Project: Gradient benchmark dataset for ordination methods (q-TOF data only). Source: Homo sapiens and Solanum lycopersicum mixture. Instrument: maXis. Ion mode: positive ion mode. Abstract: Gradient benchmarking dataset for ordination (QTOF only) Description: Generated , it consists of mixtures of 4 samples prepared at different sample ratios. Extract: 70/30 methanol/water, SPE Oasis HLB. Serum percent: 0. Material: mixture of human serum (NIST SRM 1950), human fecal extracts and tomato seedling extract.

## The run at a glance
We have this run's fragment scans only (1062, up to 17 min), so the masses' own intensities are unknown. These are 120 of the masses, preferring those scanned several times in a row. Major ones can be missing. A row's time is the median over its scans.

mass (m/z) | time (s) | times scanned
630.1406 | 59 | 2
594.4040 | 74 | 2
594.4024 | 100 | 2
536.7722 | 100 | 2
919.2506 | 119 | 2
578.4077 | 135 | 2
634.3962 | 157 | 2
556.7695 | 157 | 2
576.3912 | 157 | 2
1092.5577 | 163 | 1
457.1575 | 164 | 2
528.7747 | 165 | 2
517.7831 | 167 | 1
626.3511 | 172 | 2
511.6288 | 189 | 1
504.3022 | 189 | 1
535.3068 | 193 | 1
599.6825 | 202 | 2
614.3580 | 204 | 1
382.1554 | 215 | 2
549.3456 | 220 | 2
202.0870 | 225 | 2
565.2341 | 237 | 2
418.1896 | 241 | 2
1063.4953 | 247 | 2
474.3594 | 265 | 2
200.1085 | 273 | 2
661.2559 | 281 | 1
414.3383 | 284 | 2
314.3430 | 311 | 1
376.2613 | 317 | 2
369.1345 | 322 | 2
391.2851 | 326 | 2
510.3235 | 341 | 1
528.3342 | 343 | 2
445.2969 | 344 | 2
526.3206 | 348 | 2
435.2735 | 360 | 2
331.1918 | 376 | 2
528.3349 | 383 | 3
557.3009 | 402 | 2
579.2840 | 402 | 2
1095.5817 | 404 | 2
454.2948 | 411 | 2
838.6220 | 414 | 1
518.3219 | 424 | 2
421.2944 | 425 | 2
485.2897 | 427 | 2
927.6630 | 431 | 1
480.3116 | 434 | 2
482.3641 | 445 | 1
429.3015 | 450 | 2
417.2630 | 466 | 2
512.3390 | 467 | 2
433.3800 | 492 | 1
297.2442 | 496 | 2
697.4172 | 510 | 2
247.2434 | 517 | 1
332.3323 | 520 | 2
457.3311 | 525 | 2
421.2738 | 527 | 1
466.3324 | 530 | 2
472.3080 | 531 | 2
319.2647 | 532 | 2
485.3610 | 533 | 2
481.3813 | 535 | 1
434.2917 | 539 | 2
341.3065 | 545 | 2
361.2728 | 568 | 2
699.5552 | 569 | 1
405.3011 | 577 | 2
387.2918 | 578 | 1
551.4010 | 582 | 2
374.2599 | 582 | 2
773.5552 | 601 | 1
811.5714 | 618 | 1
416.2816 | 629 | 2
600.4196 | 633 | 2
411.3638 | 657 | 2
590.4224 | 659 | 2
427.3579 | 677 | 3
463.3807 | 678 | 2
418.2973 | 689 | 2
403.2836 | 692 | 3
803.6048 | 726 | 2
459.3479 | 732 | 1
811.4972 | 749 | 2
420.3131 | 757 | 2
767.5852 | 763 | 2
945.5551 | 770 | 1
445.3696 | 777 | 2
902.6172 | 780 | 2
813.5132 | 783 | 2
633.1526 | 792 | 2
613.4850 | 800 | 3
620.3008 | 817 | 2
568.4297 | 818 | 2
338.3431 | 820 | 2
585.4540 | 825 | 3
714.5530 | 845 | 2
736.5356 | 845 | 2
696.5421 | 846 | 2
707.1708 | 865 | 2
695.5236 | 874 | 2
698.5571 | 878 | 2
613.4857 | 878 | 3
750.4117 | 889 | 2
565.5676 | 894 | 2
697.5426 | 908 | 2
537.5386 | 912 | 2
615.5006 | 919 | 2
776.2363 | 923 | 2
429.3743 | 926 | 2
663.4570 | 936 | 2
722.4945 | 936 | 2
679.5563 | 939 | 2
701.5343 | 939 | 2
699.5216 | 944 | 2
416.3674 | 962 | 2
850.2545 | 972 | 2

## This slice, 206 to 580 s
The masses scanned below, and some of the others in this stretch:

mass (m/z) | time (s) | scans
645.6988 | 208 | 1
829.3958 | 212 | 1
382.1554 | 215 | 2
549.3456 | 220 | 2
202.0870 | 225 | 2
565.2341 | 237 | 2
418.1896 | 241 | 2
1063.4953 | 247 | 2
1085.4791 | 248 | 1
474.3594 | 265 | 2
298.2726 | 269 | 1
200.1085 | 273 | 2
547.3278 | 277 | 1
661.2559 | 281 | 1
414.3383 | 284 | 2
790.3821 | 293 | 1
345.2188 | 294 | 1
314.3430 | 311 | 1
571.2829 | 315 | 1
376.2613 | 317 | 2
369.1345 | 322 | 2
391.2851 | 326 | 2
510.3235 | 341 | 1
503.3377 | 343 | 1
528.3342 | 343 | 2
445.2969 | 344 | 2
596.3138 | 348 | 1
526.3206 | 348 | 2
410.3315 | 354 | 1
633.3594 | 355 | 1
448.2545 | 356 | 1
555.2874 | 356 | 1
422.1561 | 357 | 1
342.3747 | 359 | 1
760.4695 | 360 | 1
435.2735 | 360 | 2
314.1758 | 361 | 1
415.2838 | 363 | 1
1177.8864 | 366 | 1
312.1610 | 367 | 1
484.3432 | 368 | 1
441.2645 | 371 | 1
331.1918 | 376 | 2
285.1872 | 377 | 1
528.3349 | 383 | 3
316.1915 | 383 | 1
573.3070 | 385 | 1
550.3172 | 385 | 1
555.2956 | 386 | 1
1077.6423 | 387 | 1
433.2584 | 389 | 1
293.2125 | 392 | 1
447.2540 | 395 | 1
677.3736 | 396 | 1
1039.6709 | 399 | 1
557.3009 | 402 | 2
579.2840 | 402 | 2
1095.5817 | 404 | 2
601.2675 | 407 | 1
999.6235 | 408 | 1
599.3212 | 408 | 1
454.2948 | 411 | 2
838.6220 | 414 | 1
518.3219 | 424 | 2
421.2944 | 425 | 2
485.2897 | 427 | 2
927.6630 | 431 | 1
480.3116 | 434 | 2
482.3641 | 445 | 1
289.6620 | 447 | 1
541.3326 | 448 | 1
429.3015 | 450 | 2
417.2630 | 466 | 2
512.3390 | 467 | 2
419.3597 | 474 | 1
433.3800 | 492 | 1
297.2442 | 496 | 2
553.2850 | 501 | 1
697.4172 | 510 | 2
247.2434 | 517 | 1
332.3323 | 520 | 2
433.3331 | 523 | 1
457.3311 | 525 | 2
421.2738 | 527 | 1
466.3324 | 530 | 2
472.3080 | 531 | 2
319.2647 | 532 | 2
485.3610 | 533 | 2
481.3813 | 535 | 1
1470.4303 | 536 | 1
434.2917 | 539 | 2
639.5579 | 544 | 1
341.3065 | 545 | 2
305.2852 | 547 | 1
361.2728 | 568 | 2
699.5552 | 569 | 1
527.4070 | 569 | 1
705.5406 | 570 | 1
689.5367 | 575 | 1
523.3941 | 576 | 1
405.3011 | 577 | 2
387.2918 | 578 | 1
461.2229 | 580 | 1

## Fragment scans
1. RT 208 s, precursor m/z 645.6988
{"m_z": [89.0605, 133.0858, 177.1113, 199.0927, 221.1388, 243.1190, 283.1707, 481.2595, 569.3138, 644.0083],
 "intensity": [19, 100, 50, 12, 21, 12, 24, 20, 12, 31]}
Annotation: By mass alone: 89.0605 C4H9O2+. Commonly read as 89.0605 (polyethylene glycol unit), though other structures fit. No confident formula. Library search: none.

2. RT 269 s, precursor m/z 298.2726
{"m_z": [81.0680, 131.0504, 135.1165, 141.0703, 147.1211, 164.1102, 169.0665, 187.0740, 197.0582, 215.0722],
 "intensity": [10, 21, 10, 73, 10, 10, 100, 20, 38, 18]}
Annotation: No confident formula. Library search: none.

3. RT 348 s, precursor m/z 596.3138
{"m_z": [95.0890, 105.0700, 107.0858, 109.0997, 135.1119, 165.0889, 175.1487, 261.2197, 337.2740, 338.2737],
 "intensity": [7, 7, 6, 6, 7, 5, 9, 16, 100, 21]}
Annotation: By mass alone: 107.0858 C8H11+, 105.0700 C8H9+. No confident formula. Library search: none.

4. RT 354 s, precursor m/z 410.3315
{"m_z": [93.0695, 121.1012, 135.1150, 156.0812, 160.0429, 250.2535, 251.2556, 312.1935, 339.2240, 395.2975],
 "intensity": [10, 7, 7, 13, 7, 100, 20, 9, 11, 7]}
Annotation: By mass alone: 156.0812 C11H10N+, 121.1012 C9H13+, 93.0695 C7H9+. No confident formula. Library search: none.

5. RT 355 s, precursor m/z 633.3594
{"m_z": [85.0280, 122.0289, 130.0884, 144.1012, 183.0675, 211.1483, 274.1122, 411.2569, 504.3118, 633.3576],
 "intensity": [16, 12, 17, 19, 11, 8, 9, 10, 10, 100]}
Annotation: By mass alone: 85.0280 C4H5O2+. No confident formula. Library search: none.

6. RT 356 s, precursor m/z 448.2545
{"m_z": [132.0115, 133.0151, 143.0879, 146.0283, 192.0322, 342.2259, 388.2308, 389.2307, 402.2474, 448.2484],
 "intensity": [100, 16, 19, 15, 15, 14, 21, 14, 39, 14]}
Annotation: Neutral losses: CH2O2 to 402.2474, C2H4O2 to 388.2308. No confident formula. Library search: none.

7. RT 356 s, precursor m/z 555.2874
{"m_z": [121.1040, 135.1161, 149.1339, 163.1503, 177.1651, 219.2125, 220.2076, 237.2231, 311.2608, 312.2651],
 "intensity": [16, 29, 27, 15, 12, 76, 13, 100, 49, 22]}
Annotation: Ion formula probably C25H47O11S+. This scan alone may not settle the call.

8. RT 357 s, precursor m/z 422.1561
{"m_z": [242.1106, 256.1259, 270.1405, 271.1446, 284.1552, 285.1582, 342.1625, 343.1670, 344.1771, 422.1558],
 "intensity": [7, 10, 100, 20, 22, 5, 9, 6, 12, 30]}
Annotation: [M+H]+ of C20H24FN3O4S; a weak lead is CC(C)c1nc(N(C)S(C)(=O)=O)nc(-c2ccc(F)cc2)c1C=CC1OCCO1 or something close to it.
Fragment ions:
270.1405 C16H17FN3+ (C4H8O4S lost)
284.1552 C17H19FN3+ (C3H6O4S lost)
343.1670 C19H23N2O4+ (CH2FNS lost)
344.1771 C19H23FN3O2+ (CH2O2S lost)
422.1558 C20H25FN3O4S+ precursor

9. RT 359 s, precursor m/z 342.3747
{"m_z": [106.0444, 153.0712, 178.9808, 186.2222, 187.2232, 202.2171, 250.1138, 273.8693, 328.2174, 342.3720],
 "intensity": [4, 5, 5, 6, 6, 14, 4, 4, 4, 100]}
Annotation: Ion formula probably C22H48NO+.

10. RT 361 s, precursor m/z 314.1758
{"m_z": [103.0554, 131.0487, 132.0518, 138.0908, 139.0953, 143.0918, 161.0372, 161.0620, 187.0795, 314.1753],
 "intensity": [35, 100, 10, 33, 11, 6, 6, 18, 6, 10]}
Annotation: Ion formula probably C19H24NO3+. This scan alone may not settle the call.
Fragment ions:
131.0487 C9H7O+ (C10H17NO2 lost)
138.0908 C8H12NO+ (C11H12O2 lost)
314.1753 C19H24NO3+ precursor

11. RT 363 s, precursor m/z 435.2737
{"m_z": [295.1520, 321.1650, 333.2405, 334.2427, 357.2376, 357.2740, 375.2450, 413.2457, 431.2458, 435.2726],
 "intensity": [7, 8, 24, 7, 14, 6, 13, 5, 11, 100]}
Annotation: No confident formula. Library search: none.

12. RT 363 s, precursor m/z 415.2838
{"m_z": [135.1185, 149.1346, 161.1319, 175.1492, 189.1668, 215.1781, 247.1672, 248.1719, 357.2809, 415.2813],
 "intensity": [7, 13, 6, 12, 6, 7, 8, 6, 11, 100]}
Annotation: Ion formula C24H40NaO4+; adduct and structure open.

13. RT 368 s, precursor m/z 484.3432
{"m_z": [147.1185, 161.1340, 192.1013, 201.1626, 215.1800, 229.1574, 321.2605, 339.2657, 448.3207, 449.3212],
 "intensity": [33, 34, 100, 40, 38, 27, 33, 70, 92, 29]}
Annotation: Neutral losses: 2 H2O to 448.3207. No confident formula. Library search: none.

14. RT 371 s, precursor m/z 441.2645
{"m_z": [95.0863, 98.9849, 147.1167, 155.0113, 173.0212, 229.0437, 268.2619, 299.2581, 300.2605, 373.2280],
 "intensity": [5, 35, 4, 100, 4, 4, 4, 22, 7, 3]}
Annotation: Ion formula probably C20H42O8P+. This scan alone may not settle the call.
Candidates for C20H41O8P [M+H]+, with the chance of each:
CCCCCCCCCCCCCC(=O)OCC(O)COP(=O)(O)OCC(C)O: 0.14
CCCCCCCCCCCCCCCC(=O)OC(COCO)COP(=O)(O)O: 0.08
[(2R)-2-hydroperoxy-3-phosphonooxypropyl] heptadecanoate, CCCCCCCCCCCCCCCCC(=O)OCC(COP(=O)(O)O)OO: 0.08
not listed: 0.70
Fragment ions:
95.0863 C7H11+
98.9849 H4O4P+
155.0113 C3H8O5P+
299.2581 C18H35O3+ (C2H7O5P lost)

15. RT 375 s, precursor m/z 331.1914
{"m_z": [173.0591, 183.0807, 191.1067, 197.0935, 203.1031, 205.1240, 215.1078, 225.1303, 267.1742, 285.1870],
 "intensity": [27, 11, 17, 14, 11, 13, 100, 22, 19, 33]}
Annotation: Tentatively Carnosol, CC(C)c1cc2c(c(O)c1O)C13CCCC(C)(C)C1CC2OC3=O (C20H26O4, [M+H]+). Likely class: Prenol lipids.
Candidates for C20H26O4 [M+H]+, with the chance of each:
Carnosol, CC(C)c1cc2c(c(O)c1O)C13CCCC(C)(C)C1CC2OC3=O: 0.62
CC(C)c1cc2c(c(O)c1O)C1C3CCC(C)(C)C1CC2OC3=O: 0.05
CC(C)c1cc(O)c2c(c1O)C1CC3C(C)(C)CCCC23C(=O)O1: 0.04
CC(C)C1=CC(=O)C2=C(CCC3C(C)(C)CCCC23C(=O)O)C1=O: 0.03
not listed: 0.26
Fragment ions:
173.0591 C11H9O2+ (C9H18O2 lost)
183.0807 C13H11O+ (C7H16O3 lost)
191.1067 C12H15O2+ (C8H12O2 lost)
215.1078 C14H15O2+ (C6H12O2 lost)
267.1742 C19H23O+ (CH2O2 + H2O lost)

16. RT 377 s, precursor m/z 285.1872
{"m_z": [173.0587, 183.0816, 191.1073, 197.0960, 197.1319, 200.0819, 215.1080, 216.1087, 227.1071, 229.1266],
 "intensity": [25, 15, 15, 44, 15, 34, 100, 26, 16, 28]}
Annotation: Ion formula C19H25O2+; adduct and structure open. Possibly formed in the source.

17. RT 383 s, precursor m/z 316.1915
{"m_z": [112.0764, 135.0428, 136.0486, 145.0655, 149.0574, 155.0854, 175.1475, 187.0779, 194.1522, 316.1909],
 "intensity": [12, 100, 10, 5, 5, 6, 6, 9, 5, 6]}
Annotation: Ion formula C19H26NO3+; adduct and structure open. This scan alone may not settle the call.

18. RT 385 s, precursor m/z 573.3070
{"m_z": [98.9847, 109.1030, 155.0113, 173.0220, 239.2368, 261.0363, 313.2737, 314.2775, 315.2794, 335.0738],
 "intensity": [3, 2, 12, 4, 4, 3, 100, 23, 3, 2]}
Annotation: Probably LPI 16:0, C25H49O12P, as [M+H]+.
Fragment ions:
155.0113 C3H8O5P+
239.2368 C16H31O+
313.2737 C19H37O3+

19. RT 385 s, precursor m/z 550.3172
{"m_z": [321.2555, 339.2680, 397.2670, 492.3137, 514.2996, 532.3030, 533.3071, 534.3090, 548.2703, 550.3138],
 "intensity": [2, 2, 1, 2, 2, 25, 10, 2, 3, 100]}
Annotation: C31H45NNaO6+; most likely C31H45NO6 as [M+Na]+. No structure assigned. Likely class: Steroids and steroid derivatives. This scan alone may not settle the call.
Candidates for C31H45NO6 [M+Na]+, with the chance of each:
CC(CCC(=O)Nc1ccc(O)c(C(=O)O)c1)C1CCC2C3C(O)CC4CC(O)CCC4(C)C3CCC12C: 0.10
CC(CCC(=O)Nc1ccc(O)c(C(=O)O)c1)C1CCC2C3CCC4CC(O)CCC4(C)C3CC(O)C12C (in silico): 0.10
CC(CCC(=O)c1ccc(O)c(C(=O)O)c1N)C1CCC2C3C(O)CC4CC(O)CCC4(C)C3CCC12C: 0.03
not listed: 0.77
Fragment ions:
339.2680 C24H35O+
532.3030 C31H43NNaO5+ (H2O lost)
550.3138 C31H45NNaO6+ precursor

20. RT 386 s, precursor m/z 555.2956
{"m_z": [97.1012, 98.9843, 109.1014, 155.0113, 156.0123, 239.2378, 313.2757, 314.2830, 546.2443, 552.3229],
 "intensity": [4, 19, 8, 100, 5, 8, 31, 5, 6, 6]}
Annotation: Comes out with scan 18, and the two masses fit one molecule, C25H49O12P, as [M+H]+ there and [M+H-H2O]+ here. Probably LPI 16:0, C25H49O12P, as [M+H-H2O]+.
Fragment ions:
97.1012 C7H13+
98.9843 H4O4P+
109.1014 C8H13+
155.0113 C3H8O5P+
239.2378 C16H31O+

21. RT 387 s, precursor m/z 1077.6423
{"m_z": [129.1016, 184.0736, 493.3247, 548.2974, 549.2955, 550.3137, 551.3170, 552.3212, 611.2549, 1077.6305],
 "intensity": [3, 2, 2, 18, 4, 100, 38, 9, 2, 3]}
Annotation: Appears at about the same time as scan 19, and together they fit one molecule, C31H45NO6, as [M+Na]+ there and [2M+Na]+ here. That would make the ion C62H90N2NaO12+.

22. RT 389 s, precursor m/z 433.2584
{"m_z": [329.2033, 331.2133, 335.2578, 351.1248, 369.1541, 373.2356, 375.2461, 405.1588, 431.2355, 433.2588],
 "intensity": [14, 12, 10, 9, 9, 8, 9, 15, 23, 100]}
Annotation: Ion formula probably C23H38NaO6+.

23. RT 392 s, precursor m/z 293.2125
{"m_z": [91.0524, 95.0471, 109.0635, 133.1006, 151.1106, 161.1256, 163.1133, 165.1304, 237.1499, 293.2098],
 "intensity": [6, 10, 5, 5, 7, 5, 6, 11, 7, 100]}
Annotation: Ion formula probably C18H29O3+. This spectrum alone may not be enough to confirm it.

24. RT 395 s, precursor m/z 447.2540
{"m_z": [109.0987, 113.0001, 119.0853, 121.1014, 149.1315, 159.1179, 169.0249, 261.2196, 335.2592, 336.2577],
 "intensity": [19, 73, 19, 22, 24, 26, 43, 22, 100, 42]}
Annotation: C22H40O7P+; most likely C22H39O7P as [M+H]+. No structure assigned. Likely class: Glycerophospholipids. This scan alone may not settle the call.
Candidates for C22H39O7P [M+H]+, with the chance of each:
CCC=CCC=CCC=CCCCCCCCC(=O)OCC(O)COP(=O)(O)OC (in silico): 0.16
not listed: 0.84
Fragment ions:
113.0001 CH6O4P+
119.0853 C9H11+
121.1014 C9H13+
159.1179 C12H15+
335.2592 C21H35O3+ (CH5O4P lost)

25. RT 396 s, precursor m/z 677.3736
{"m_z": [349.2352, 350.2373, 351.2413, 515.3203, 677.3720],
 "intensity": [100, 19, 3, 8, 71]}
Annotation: Ion formula probably C31H58NaO14+.
Fragment ions:
349.2352 C19H34NaO4+
515.3203 C25H48NaO9+ (C6H10O5 lost)
677.3720 C31H58NaO14+ precursor

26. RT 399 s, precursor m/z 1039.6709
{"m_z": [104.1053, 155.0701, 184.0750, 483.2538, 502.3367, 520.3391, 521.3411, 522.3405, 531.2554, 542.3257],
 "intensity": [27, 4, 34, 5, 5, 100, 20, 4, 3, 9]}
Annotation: Ion formula probably C52H101N2O14P2+. Some main peaks are unassigned, so the spectrum may be mixed.

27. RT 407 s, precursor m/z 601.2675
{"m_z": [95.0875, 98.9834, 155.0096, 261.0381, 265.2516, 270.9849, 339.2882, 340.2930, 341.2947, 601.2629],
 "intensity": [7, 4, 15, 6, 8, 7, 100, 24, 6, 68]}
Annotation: Ion formula probably C33H37N4O7+. This spectrum alone may not be enough to confirm it. Some main peaks are unassigned, so the spectrum may be mixed.

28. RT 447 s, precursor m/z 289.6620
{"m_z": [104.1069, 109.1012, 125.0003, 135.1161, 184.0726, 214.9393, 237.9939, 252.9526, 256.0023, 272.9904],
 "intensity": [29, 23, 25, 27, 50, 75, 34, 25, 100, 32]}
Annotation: No confident formula. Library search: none.

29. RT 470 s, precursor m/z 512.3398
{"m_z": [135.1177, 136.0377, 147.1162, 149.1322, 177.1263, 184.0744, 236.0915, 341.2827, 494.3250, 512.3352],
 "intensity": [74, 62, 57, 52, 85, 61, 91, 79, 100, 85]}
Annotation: By mass alone: 149.1322 C11H17+, 147.1162 C11H15+, 135.1177 C10H15+. No confident formula. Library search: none.

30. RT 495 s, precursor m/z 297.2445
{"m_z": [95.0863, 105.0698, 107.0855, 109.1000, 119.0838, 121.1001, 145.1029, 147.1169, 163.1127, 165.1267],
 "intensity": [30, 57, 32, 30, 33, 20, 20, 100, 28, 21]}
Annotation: C18H33O3+; most likely C18H32O3 as [M+H]+. No structure assigned.
Fragment ions:
95.0863 C7H11+
105.0698 C8H9+
107.0855 C8H11+ (C10H22O3 lost)
147.1169 C11H15+
163.1127 C11H15O+
165.1267 C11H17O+ (C7H16O2 lost)

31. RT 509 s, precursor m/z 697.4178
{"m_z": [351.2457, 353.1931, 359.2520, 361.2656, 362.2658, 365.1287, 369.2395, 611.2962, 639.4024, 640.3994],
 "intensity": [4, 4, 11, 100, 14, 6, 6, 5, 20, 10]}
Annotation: Ion formula probably C35H62NaO12+. Another ion of the same compound would help confirm this.

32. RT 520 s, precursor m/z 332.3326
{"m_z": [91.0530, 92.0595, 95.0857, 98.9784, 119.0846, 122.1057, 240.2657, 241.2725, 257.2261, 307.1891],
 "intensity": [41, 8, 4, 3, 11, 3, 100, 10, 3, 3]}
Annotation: Ion formula C23H42N+; adduct and structure open. This scan alone may not settle the call. Some main peaks are unassigned, so the spectrum may be mixed.

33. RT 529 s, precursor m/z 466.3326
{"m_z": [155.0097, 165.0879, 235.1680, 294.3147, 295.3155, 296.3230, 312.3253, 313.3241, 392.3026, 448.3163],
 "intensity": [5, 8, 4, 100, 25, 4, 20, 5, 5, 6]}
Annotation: No confident formula. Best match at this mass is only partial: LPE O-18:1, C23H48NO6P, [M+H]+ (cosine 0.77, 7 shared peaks).

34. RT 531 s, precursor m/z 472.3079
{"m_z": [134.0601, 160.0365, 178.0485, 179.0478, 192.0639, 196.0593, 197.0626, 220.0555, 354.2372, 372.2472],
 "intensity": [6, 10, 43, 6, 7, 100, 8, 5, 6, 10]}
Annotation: Ion formula probably C28H42NO5+. This spectrum alone may not be enough to confirm it.

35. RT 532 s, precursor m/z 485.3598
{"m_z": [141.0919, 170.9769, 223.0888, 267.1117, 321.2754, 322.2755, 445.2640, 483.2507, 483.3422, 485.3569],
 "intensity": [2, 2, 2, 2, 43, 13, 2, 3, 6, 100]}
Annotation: By mass alone: 141.0919 C8H13O2+. Tentative formulas, best first: C26H49N2O6+, score 0.19. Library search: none.

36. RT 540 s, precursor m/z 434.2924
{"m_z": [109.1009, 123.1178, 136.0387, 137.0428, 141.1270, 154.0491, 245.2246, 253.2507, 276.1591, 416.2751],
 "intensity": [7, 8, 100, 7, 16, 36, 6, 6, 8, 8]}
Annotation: C25H40NO5+; most likely C25H39NO5 as [M+H]+. No structure assigned. Likely class: Benzene and substituted derivatives. This scan alone may not settle the call.
Fragment ions:
109.1009 C8H13+
123.1178 C9H15+
136.0387 C7H6NO2+
141.1270 C9H17O+
154.0491 C7H8NO3+
276.1591 C16H22NO3+ (C9H18O2 lost)

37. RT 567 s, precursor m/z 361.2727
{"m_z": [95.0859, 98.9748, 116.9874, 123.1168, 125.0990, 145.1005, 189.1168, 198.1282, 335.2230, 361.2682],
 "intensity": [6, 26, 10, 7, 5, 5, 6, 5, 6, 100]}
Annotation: By mass alone: 145.1005 C11H13+, 123.1168 C9H15+, 95.0859 C7H11+. No confident formula. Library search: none.

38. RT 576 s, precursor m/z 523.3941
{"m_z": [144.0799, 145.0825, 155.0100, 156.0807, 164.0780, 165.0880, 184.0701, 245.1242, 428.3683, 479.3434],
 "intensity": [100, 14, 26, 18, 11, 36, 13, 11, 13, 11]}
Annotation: By mass alone: 156.0807 C11H10N+. No confident formula. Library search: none.

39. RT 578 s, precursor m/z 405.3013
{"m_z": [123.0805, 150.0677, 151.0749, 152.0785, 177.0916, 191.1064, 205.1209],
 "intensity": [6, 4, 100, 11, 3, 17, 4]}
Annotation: [M+H]+ of C25H40O4; probably 11'-Carboxy-gamma-chromanol, Cc1c(O)cc2c(c1C)OC(C)(CCCC(C)CCCC(C)CCC(=O)O)CC2 or a near isomer. Likely class: Prenol lipids.
Fragment ions:
123.0805 C8H11O+
151.0749 C9H11O2+
191.1064 C12H15O2+

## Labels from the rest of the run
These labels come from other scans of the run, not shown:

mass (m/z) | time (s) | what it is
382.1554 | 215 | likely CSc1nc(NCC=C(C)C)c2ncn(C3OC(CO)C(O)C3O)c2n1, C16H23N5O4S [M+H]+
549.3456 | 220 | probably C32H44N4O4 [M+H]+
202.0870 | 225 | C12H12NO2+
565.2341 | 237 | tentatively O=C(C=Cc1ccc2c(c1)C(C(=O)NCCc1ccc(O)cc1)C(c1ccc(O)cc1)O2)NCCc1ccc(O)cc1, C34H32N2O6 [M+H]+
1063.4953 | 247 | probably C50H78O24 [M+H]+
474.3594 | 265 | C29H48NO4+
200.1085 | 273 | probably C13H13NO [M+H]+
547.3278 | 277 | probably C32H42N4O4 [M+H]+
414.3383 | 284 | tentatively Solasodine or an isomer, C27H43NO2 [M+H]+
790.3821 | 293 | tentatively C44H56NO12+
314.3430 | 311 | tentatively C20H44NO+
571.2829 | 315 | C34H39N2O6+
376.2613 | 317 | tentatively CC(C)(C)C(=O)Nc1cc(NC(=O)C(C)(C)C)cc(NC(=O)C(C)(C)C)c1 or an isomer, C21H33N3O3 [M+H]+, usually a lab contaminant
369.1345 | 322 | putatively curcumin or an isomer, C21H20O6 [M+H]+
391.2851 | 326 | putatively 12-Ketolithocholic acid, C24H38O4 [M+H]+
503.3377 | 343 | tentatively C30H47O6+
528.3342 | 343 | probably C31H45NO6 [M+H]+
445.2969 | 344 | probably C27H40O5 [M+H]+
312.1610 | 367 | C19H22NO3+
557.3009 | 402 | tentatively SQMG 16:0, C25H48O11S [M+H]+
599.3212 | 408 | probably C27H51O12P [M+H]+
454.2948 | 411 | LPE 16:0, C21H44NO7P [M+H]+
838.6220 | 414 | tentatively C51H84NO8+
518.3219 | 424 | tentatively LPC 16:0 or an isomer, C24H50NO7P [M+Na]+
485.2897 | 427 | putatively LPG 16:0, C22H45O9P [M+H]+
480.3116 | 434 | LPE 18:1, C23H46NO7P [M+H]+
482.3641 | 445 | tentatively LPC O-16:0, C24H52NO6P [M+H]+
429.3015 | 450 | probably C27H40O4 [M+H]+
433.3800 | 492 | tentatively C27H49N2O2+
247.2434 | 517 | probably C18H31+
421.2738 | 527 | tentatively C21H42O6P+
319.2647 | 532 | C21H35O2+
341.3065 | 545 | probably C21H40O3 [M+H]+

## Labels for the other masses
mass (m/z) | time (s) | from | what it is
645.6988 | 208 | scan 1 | unknown
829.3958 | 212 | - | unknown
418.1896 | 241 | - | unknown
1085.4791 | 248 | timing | probably [M+Na]+ of the molecule that gives 1063.4953 (C50H78O24)
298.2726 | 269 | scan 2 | unknown
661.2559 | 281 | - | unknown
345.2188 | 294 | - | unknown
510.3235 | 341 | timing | probably [M+H-H2O]+ of the molecule that gives 528.3342 (C31H45NO6)
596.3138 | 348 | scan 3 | unknown
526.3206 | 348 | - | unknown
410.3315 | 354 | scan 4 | unknown
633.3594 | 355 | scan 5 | unknown
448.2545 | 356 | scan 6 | unknown
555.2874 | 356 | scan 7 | tentatively C25H47O11S+
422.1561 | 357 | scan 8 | tentatively CC(C)c1nc(N(C)S(C)(=O)=O)nc(-c2ccc(F)cc2)c1C=CC1OCCO1 or an isomer, C20H24FN3O4S [M+H]+
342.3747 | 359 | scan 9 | tentatively C22H48NO+
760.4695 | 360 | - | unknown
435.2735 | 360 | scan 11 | unknown
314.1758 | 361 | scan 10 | tentatively C19H24NO3+
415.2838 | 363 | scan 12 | probably C24H40NaO4+
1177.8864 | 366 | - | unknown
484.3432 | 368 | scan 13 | unknown
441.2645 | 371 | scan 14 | tentatively C20H42O8P+
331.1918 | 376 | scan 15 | tentatively Carnosol, C20H26O4 [M+H]+
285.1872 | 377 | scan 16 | probably C19H25O2+
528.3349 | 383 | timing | probably [M+H]+ of the molecule that gives 550.3172 (C31H45NO6)
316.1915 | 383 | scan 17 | probably C19H26NO3+
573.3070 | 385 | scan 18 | likely LPI 16:0, C25H49O12P [M+H]+
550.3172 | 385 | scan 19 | probably C31H45NO6 [M+Na]+
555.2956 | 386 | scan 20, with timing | probably [M+H-H2O]+ of the molecule that gives 573.3070 (likely LPI 16:0)
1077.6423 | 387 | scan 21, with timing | probably [2M+Na]+ of the molecule that gives 550.3172 (C31H45NO6)
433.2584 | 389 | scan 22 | tentatively C23H38NaO6+
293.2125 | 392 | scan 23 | tentatively C18H29O3+
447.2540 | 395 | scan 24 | probably C22H39O7P [M+H]+
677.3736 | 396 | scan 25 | tentatively C31H58NaO14+
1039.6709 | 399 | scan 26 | tentatively C52H101N2O14P2+ (the spectrum may be mixed)
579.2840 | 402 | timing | probably [M+Na]+ of the molecule that gives 557.3009 (tentatively SQMG 16:0)
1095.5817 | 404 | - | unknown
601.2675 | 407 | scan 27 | tentatively C33H37N4O7+ (the spectrum may be mixed)
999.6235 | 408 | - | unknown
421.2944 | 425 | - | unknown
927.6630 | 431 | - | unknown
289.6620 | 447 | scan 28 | unknown
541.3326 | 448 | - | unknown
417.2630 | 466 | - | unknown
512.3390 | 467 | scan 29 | unknown
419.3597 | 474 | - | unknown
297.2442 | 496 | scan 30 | probably C18H32O3 [M+H]+
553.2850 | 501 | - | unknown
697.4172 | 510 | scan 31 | tentatively C35H62NaO12+
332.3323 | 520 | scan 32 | probably C23H42N+ (the spectrum may be mixed)
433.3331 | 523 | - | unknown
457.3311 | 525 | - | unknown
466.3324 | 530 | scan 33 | unknown
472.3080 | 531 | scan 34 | tentatively C28H42NO5+
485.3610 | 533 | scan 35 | unknown
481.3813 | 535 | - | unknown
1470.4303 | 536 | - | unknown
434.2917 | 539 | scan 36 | probably C25H39NO5 [M+H]+
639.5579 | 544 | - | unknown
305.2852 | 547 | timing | probably [M+H-2H2O]+ of the molecule that gives 341.3065 (C21H40O3)
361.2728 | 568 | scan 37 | unknown
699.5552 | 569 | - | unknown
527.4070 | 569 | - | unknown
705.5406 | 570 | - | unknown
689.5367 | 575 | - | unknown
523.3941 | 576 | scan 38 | unknown
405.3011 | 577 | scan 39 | likely 11'-Carboxy-gamma-chromanol or an isomer, C25H40O4 [M+H]+
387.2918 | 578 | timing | probably [M+H-H2O]+ of the molecule that gives 405.3011 (likely 11'-Carboxy-gamma-chromanol or an isomer)
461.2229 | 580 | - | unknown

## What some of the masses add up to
- At 247 s, 2 masses probably come from one molecule, C50H78O24: 1063.4953 [M+H]+ and 1085.4791 [M+Na]+.
- At 343 s, 2 masses probably come from one molecule, C31H45NO6: 528.3342 [M+H]+ and 510.3235 [M+H-H2O]+.
- At 385 s, 2 masses probably come from one molecule, likely LPI 16:0 (C25H49O12P): 573.3070 [M+H]+ and 555.2956 [M+H-H2O]+.
- At 385 s, 3 masses probably come from one molecule, C31H45NO6: 550.3172 [M+Na]+, 528.3349 [M+H]+ and 1077.6423 [2M+Na]+.
- At 402 s, 2 masses probably come from one molecule, tentatively SQMG 16:0 (C25H48O11S): 557.3009 [M+H]+ and 579.2840 [M+Na]+.
- At 545 s, 2 masses probably come from one molecule, C21H40O3: 341.3065 [M+H]+ and 305.2852 [M+H-2H2O]+.
- At 577 s, 2 masses probably come from one molecule, likely 11'-Carboxy-gamma-chromanol or an isomer (C25H40O4): 405.3011 [M+H]+ and 387.2918 [M+H-H2O]+.